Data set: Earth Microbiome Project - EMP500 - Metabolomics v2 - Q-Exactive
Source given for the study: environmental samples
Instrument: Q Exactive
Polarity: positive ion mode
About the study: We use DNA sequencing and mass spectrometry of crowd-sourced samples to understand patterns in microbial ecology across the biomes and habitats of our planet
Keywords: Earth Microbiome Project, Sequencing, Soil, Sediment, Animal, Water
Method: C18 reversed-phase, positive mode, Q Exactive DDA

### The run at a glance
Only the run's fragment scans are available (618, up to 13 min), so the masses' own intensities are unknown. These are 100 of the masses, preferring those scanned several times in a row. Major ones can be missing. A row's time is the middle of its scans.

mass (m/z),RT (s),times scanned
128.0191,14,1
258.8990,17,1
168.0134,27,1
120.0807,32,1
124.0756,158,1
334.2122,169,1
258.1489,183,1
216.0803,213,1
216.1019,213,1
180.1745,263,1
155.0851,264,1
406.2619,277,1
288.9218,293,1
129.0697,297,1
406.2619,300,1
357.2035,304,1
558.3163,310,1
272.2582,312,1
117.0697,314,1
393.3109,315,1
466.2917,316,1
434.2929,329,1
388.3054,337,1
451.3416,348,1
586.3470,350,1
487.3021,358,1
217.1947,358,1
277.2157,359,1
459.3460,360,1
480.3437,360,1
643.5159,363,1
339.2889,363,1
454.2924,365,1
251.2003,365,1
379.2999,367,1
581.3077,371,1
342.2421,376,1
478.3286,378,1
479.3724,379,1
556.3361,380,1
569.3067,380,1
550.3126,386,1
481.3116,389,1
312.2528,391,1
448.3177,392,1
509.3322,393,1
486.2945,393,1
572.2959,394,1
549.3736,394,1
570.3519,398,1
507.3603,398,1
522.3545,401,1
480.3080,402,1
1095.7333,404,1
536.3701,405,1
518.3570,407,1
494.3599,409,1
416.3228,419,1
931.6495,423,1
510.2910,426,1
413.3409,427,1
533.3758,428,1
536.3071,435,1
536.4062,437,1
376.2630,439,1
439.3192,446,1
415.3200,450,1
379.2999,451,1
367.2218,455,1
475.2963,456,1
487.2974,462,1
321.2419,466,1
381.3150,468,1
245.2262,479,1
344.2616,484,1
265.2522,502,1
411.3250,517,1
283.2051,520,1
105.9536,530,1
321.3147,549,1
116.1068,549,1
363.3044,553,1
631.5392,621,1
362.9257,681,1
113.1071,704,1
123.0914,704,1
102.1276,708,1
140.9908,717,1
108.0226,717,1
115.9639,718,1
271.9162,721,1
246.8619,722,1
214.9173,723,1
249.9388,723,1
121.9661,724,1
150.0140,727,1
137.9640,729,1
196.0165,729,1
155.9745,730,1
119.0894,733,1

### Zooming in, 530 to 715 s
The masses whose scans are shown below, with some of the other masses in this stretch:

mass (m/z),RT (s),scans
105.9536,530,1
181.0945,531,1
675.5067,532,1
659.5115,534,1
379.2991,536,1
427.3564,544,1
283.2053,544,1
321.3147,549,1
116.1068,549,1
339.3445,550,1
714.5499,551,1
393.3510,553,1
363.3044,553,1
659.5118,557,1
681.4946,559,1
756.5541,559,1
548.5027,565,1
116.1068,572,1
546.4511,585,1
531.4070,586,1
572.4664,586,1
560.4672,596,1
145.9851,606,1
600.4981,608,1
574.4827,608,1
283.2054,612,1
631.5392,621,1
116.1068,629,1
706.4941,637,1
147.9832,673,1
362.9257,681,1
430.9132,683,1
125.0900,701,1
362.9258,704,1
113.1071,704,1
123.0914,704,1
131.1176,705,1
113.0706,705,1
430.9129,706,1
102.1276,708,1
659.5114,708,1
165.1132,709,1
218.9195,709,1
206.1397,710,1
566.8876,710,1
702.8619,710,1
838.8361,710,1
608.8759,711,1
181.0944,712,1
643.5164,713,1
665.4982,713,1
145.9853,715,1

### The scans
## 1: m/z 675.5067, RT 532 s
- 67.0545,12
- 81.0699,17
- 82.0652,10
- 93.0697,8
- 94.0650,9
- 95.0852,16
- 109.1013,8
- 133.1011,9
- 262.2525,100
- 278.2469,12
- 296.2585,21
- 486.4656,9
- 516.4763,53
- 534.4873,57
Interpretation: Ion C36H72N2O7P+, likely [M+H]+ of C36H71N2O7P; structure open.
Annotated peaks:
- m/z 67.0545 C5H7+
- m/z 81.0699 C6H9+
- m/z 82.0652 C5H8N+
- m/z 93.0697 C7H9+
- m/z 94.0650 C6H8N+
- m/z 95.0852 C7H11+
- m/z 109.1013 C8H13+
- m/z 133.1011 C10H13+
- m/z 262.2525 C18H32N+
- m/z 278.2469 C18H32NO+
- m/z 296.2585 C18H34NO2+
- m/z 486.4656 C33H60NO+
- m/z 516.4763 C34H62NO2+
- m/z 534.4873 C34H64NO3+

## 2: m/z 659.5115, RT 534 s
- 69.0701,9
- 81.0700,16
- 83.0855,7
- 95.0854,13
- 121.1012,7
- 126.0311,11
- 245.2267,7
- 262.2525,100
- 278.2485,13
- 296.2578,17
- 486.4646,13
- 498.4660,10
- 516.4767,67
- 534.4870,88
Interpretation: Probably PE-Cer 34:2;O2, C36H71N2O6P, as [M+H]+.
Annotated peaks:
- m/z 69.0701 C5H9+
- m/z 81.0700 C6H9+
- m/z 83.0855 C6H11+
- m/z 95.0854 C7H11+
- m/z 121.1012 C9H13+
- m/z 126.0311 C2H9NO3P+
- m/z 245.2267 C18H29+
- m/z 262.2525 C18H32N+
- m/z 278.2485 C18H32NO+
- m/z 296.2578 C18H34NO2+
- m/z 498.4660 C34H60NO+
- m/z 516.4767 C34H62NO2+
- m/z 534.4870 C34H64NO3+

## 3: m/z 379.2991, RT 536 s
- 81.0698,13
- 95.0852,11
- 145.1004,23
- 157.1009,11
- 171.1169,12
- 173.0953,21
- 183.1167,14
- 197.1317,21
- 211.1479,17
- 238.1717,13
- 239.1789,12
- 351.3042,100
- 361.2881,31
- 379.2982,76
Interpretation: Ion formula probably C27H39O+.
Annotated peaks:
- m/z 81.0698 C6H9+
- m/z 95.0852 C7H11+
- m/z 145.1004 C11H13+
- m/z 157.1009 C12H13+
- m/z 171.1169 C13H15+
- m/z 173.0953 C12H13O+
- m/z 183.1167 C14H15+
- m/z 197.1317 C15H17+
- m/z 211.1479 C16H19+
- m/z 238.1717 C18H22+•
- m/z 239.1789 C18H23+
- m/z 351.3042 C26H39+ (loss of CO)
- m/z 361.2881 C27H37+ (loss of H2O)
- m/z 379.2982 C27H39O+ precursor

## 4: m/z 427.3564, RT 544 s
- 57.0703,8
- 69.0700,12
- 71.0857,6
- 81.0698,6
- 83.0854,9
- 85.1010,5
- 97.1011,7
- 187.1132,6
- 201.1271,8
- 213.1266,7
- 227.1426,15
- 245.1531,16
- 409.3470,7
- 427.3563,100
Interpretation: Ion formula C29H47O2+; adduct and structure open.
Annotated peaks:
- m/z 57.0703 C4H9+
- m/z 69.0700 C5H9+
- m/z 71.0857 C5H11+
- m/z 81.0698 C6H9+
- m/z 83.0854 C6H11+
- m/z 85.1010 C6H13+
- m/z 97.1011 C7H13+
- m/z 201.1271 C14H17O+
- m/z 213.1266 C15H17O+
- m/z 227.1426 C16H19O+
- m/z 245.1531 C16H21O2+
- m/z 409.3470 C29H45O+ (loss of H2O)
- m/z 427.3563 C29H47O2+ precursor

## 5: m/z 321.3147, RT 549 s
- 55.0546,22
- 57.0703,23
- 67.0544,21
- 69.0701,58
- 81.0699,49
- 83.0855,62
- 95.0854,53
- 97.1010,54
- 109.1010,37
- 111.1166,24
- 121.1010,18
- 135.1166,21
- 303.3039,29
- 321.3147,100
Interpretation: Ion formula C22H41O+; adduct and structure open. Likely class: Fatty Acyls.
Annotated peaks:
- m/z 55.0546 C4H7+
- m/z 57.0703 C4H9+
- m/z 67.0544 C5H7+
- m/z 69.0701 C5H9+
- m/z 81.0699 C6H9+
- m/z 83.0855 C6H11+
- m/z 95.0854 C7H11+
- m/z 97.1010 C7H13+
- m/z 109.1010 C8H13+
- m/z 111.1166 C8H15+
- m/z 121.1010 C9H13+
- m/z 135.1166 C10H15+
- m/z 303.3039 C22H39+ (loss of H2O)
- m/z 321.3147 C22H41O+ precursor

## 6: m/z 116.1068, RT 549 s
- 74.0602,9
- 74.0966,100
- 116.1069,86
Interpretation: Ion formula C6H14NO+; adduct and structure open.
Annotated peaks:
- m/z 74.0602 C3H8NO+ (loss of C3H6)
- m/z 74.0966 C4H12N+ (loss of C2H2O)
- m/z 116.1069 C6H14NO+ precursor

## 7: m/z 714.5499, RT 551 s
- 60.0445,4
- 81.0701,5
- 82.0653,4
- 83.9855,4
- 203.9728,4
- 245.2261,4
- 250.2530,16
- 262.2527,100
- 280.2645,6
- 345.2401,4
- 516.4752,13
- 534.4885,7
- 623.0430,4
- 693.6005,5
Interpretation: Probably HexCer 34:2;O3, C40H75NO9, as [M+H]+.
Annotated peaks:
- m/z 60.0445 C2H6NO+
- m/z 81.0701 C6H9+
- m/z 82.0653 C5H8N+
- m/z 245.2261 C18H29+
- m/z 250.2530 C17H32N+
- m/z 262.2527 C18H32N+
- m/z 534.4885 C34H64NO3+

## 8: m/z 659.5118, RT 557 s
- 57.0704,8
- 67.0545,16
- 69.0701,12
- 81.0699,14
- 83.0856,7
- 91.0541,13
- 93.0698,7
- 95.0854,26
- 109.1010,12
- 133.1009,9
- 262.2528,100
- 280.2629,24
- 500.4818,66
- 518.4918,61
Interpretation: Ion C36H72N2O6P+, likely [M+H]+ of C36H71N2O6P; structure open.
Annotated peaks:
- m/z 57.0704 C4H9+
- m/z 67.0545 C5H7+
- m/z 69.0701 C5H9+
- m/z 81.0699 C6H9+
- m/z 83.0856 C6H11+
- m/z 91.0541 C7H7+
- m/z 93.0698 C7H9+
- m/z 95.0854 C7H11+
- m/z 109.1010 C8H13+
- m/z 133.1009 C10H13+
- m/z 262.2528 C18H32N+
- m/z 280.2629 C18H34NO+
- m/z 500.4818 C34H62NO+
- m/z 518.4918 C34H64NO2+

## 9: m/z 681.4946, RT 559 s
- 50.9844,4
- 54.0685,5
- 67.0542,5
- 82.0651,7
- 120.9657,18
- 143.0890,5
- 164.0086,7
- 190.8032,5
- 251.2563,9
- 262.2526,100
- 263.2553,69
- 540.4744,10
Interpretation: Comes out with scan 8, and the two masses fit one molecule, C36H71N2O6P, as [M+H]+ there and [M+Na]+ here. From this scan alone: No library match. Formula: undetermined. Small ions: 82.0651 C5H8N+, 67.0542 C5H7+.

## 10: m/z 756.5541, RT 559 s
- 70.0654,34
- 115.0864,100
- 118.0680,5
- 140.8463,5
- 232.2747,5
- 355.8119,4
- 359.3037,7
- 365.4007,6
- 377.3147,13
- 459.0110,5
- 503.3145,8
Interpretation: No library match. Formula: undetermined. Small ions: 115.0864 C5H11N2O+, 70.0654 C4H8N+.

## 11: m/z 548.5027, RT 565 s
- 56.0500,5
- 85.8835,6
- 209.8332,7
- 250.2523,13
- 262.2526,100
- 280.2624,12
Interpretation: A weak lead: Cer 35:3;O2, C35H65NO3, [M+H]+.
Annotated peaks:
- m/z 56.0500 C3H6N+
- m/z 250.2523 C17H32N+
- m/z 262.2526 C18H32N+
- m/z 280.2624 C18H34NO+

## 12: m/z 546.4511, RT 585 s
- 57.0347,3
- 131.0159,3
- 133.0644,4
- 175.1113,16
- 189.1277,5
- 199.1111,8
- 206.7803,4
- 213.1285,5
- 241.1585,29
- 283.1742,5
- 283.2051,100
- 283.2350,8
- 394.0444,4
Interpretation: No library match. Ranked ion formulas (unconfirmed): C34H60NO4+, score 0.89. Under C34H60NO4+: peaks explained: 283.2051 C20H27O+, 241.1585 C17H21O+, 199.1111 C14H15O+, 189.1277 C13H17O+, 175.1113 C12H15O+, 133.0644 C9H9O+.

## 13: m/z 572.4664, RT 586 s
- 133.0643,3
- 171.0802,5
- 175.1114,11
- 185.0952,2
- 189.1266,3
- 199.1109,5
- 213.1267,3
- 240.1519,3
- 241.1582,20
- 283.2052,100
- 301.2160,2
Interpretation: Ion formula probably C36H62NO4+.
Annotated peaks:
- m/z 171.0802 C12H11O+
- m/z 175.1114 C12H15O+
- m/z 199.1109 C14H15O+
- m/z 241.1582 C17H21O+
- m/z 283.2052 C20H27O+

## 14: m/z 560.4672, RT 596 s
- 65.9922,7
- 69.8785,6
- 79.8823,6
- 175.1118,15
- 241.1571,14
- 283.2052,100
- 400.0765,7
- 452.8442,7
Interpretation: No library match. Ranked ion formulas (unconfirmed): C35H62NO4+, score 0.55. Under C35H62NO4+: assigned ions: 283.2052 C20H27O+, 175.1118 C12H15O+.

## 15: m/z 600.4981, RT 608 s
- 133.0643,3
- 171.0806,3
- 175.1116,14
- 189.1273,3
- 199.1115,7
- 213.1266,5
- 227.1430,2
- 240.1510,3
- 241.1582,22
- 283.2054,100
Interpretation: Ion C38H66NO4+, likely [M+NH4]+ of C38H62O4; structure open.
Annotated peaks:
- m/z 175.1116 C12H15O+
- m/z 199.1115 C14H15O+
- m/z 213.1266 C15H17O+
- m/z 241.1582 C17H21O+
- m/z 283.2054 C20H27O+

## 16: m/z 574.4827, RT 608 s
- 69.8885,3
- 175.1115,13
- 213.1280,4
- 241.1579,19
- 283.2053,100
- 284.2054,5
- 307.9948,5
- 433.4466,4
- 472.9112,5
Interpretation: Ion formula probably C36H64NO4+.
Annotated peaks:
- m/z 175.1115 C12H15O+
- m/z 213.1280 C15H17O+
- m/z 241.1579 C17H21O+
- m/z 283.2053 C20H27O+

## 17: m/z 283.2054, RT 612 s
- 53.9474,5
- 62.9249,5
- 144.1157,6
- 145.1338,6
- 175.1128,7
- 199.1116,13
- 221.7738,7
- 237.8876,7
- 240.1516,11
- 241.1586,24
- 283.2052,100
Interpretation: Ion formula probably C20H27O+.

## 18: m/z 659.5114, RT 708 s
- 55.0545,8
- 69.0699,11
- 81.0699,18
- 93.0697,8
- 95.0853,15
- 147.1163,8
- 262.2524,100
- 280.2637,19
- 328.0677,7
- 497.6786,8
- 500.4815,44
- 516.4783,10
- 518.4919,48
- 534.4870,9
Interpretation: A weak lead: PE-Cer 34:2;O2, C36H71N2O6P, [M+H]+.
Annotated peaks:
- m/z 55.0545 C4H7+
- m/z 69.0699 C5H9+
- m/z 81.0699 C6H9+
- m/z 93.0697 C7H9+
- m/z 95.0853 C7H11+
- m/z 147.1163 C11H15+
- m/z 262.2524 C18H32N+
- m/z 280.2637 C18H34NO+
- m/z 500.4815 C34H62NO+
- m/z 516.4783 C34H62NO2+
- m/z 518.4919 C34H64NO2+
- m/z 534.4870 C34H64NO3+

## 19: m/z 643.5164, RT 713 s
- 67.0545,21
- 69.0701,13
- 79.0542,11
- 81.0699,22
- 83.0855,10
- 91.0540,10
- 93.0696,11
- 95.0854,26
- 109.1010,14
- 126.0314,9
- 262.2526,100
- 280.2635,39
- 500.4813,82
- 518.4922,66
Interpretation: [M+H]+ of C36H71N2O5P; a weak lead is CCCCCCCCCC=CCCC=CC(O)C(COP(=O)(O)CCN)NC(=O)CCCCCCCCCCCCCCC or something close to it. Likely class: Sphingolipids.
Possible structures for C36H71N2O5P [M+H]+ (probability):
- 0.28 CCCCCCCCCC=CCCC=CC(O)C(COP(=O)(O)CCN)NC(=O)CCCCCCCCCCCCCCC
- 0.72 not listed
Annotated peaks:
- m/z 67.0545 C5H7+
- m/z 69.0701 C5H9+
- m/z 79.0542 C6H7+
- m/z 81.0699 C6H9+
- m/z 83.0855 C6H11+
- m/z 91.0540 C7H7+
- m/z 93.0696 C7H9+
- m/z 95.0854 C7H11+
- m/z 109.1010 C8H13+
- m/z 126.0314 C2H9NO3P+
- m/z 262.2526 C18H32N+
- m/z 280.2635 C18H34NO+
- m/z 500.4813 C34H62NO+
- m/z 518.4922 C34H64NO2+

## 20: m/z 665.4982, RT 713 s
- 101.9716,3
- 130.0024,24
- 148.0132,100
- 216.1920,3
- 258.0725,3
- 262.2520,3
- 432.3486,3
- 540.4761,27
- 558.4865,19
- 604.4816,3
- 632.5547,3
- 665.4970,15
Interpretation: Appears at about the same time as scan 19, and the two masses fit one molecule, C36H71N2O5P, as [M+H]+ there and [M+Na]+ here. The ion is then C36H71N2NaO5P+.
Annotated peaks:
- m/z 148.0132 C2H8NNaO3P+
- m/z 540.4761 C34H63NNaO2+
- m/z 665.4970 C36H71N2NaO5P+ precursor

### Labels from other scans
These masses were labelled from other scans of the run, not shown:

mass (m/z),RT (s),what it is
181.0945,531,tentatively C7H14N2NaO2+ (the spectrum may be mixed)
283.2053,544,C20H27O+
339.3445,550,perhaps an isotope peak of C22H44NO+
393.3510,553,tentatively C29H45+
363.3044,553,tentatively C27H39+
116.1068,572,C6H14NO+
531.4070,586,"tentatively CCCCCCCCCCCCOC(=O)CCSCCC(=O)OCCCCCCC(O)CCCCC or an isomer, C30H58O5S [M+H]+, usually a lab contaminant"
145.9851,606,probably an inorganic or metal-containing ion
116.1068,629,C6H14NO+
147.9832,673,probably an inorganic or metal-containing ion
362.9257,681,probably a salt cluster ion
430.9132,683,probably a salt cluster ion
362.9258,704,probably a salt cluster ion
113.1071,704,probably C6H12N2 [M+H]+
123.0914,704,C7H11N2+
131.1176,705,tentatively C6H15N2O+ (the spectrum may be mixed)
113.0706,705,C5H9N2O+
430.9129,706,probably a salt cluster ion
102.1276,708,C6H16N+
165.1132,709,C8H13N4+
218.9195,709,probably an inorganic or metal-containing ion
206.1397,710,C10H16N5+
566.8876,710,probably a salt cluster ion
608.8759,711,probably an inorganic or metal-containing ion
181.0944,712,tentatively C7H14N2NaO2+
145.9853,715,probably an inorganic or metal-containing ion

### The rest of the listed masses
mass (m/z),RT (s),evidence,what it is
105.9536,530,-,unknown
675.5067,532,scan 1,probably C36H71N2O7P [M+H]+
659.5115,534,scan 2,"likely PE-Cer 34:2;O2, C36H71N2O6P [M+H]+"
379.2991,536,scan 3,tentatively C27H39O+
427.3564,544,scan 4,C29H47O2+
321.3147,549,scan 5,C22H41O+
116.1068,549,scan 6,C6H14NO+
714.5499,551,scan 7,"likely HexCer 34:2;O3, C40H75NO9 [M+H]+"
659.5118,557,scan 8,probably C36H71N2O6P [M+H]+
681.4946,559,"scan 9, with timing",probably [M+Na]+ of the molecule that gives 659.5118 (C36H71N2O6P)
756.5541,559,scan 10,unknown
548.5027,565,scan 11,"tentatively Cer 35:3;O2, C35H65NO3 [M+H]+"
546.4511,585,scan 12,unknown
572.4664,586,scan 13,tentatively C36H62NO4+
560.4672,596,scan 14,unknown
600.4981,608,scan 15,probably C38H62O4 [M+NH4]+
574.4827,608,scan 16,tentatively C36H64NO4+
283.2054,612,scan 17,tentatively C20H27O+
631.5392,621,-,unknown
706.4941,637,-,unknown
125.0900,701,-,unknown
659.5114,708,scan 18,"tentatively PE-Cer 34:2;O2, C36H71N2O6P [M+H]+"
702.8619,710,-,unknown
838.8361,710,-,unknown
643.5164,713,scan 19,"tentatively CCCCCCCCCC=CCCC=CC(O)C(COP(=O)(O)CCN)NC(=O)CCCCCCCCCCCCCCC or an isomer, C36H71N2O5P [M+H]+"
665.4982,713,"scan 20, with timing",probably [M+Na]+ of the molecule that gives 643.5164 (C36H71N2O5P)

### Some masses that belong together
- At 557 s, 2 masses probably come from one molecule, C36H71N2O6P: 659.5118 [M+H]+ and 681.4946 [M+Na]+.
- At 713 s, 2 masses probably come from one molecule, tentatively CCCCCCCCCC=CCCC=CC(O)C(COP(=O)(O)CCN)NC(=O)CCCCCCCCCCCCCCC or an isomer (C36H71N2O5P): 643.5164 [M+H]+ and 665.4982 [M+Na]+.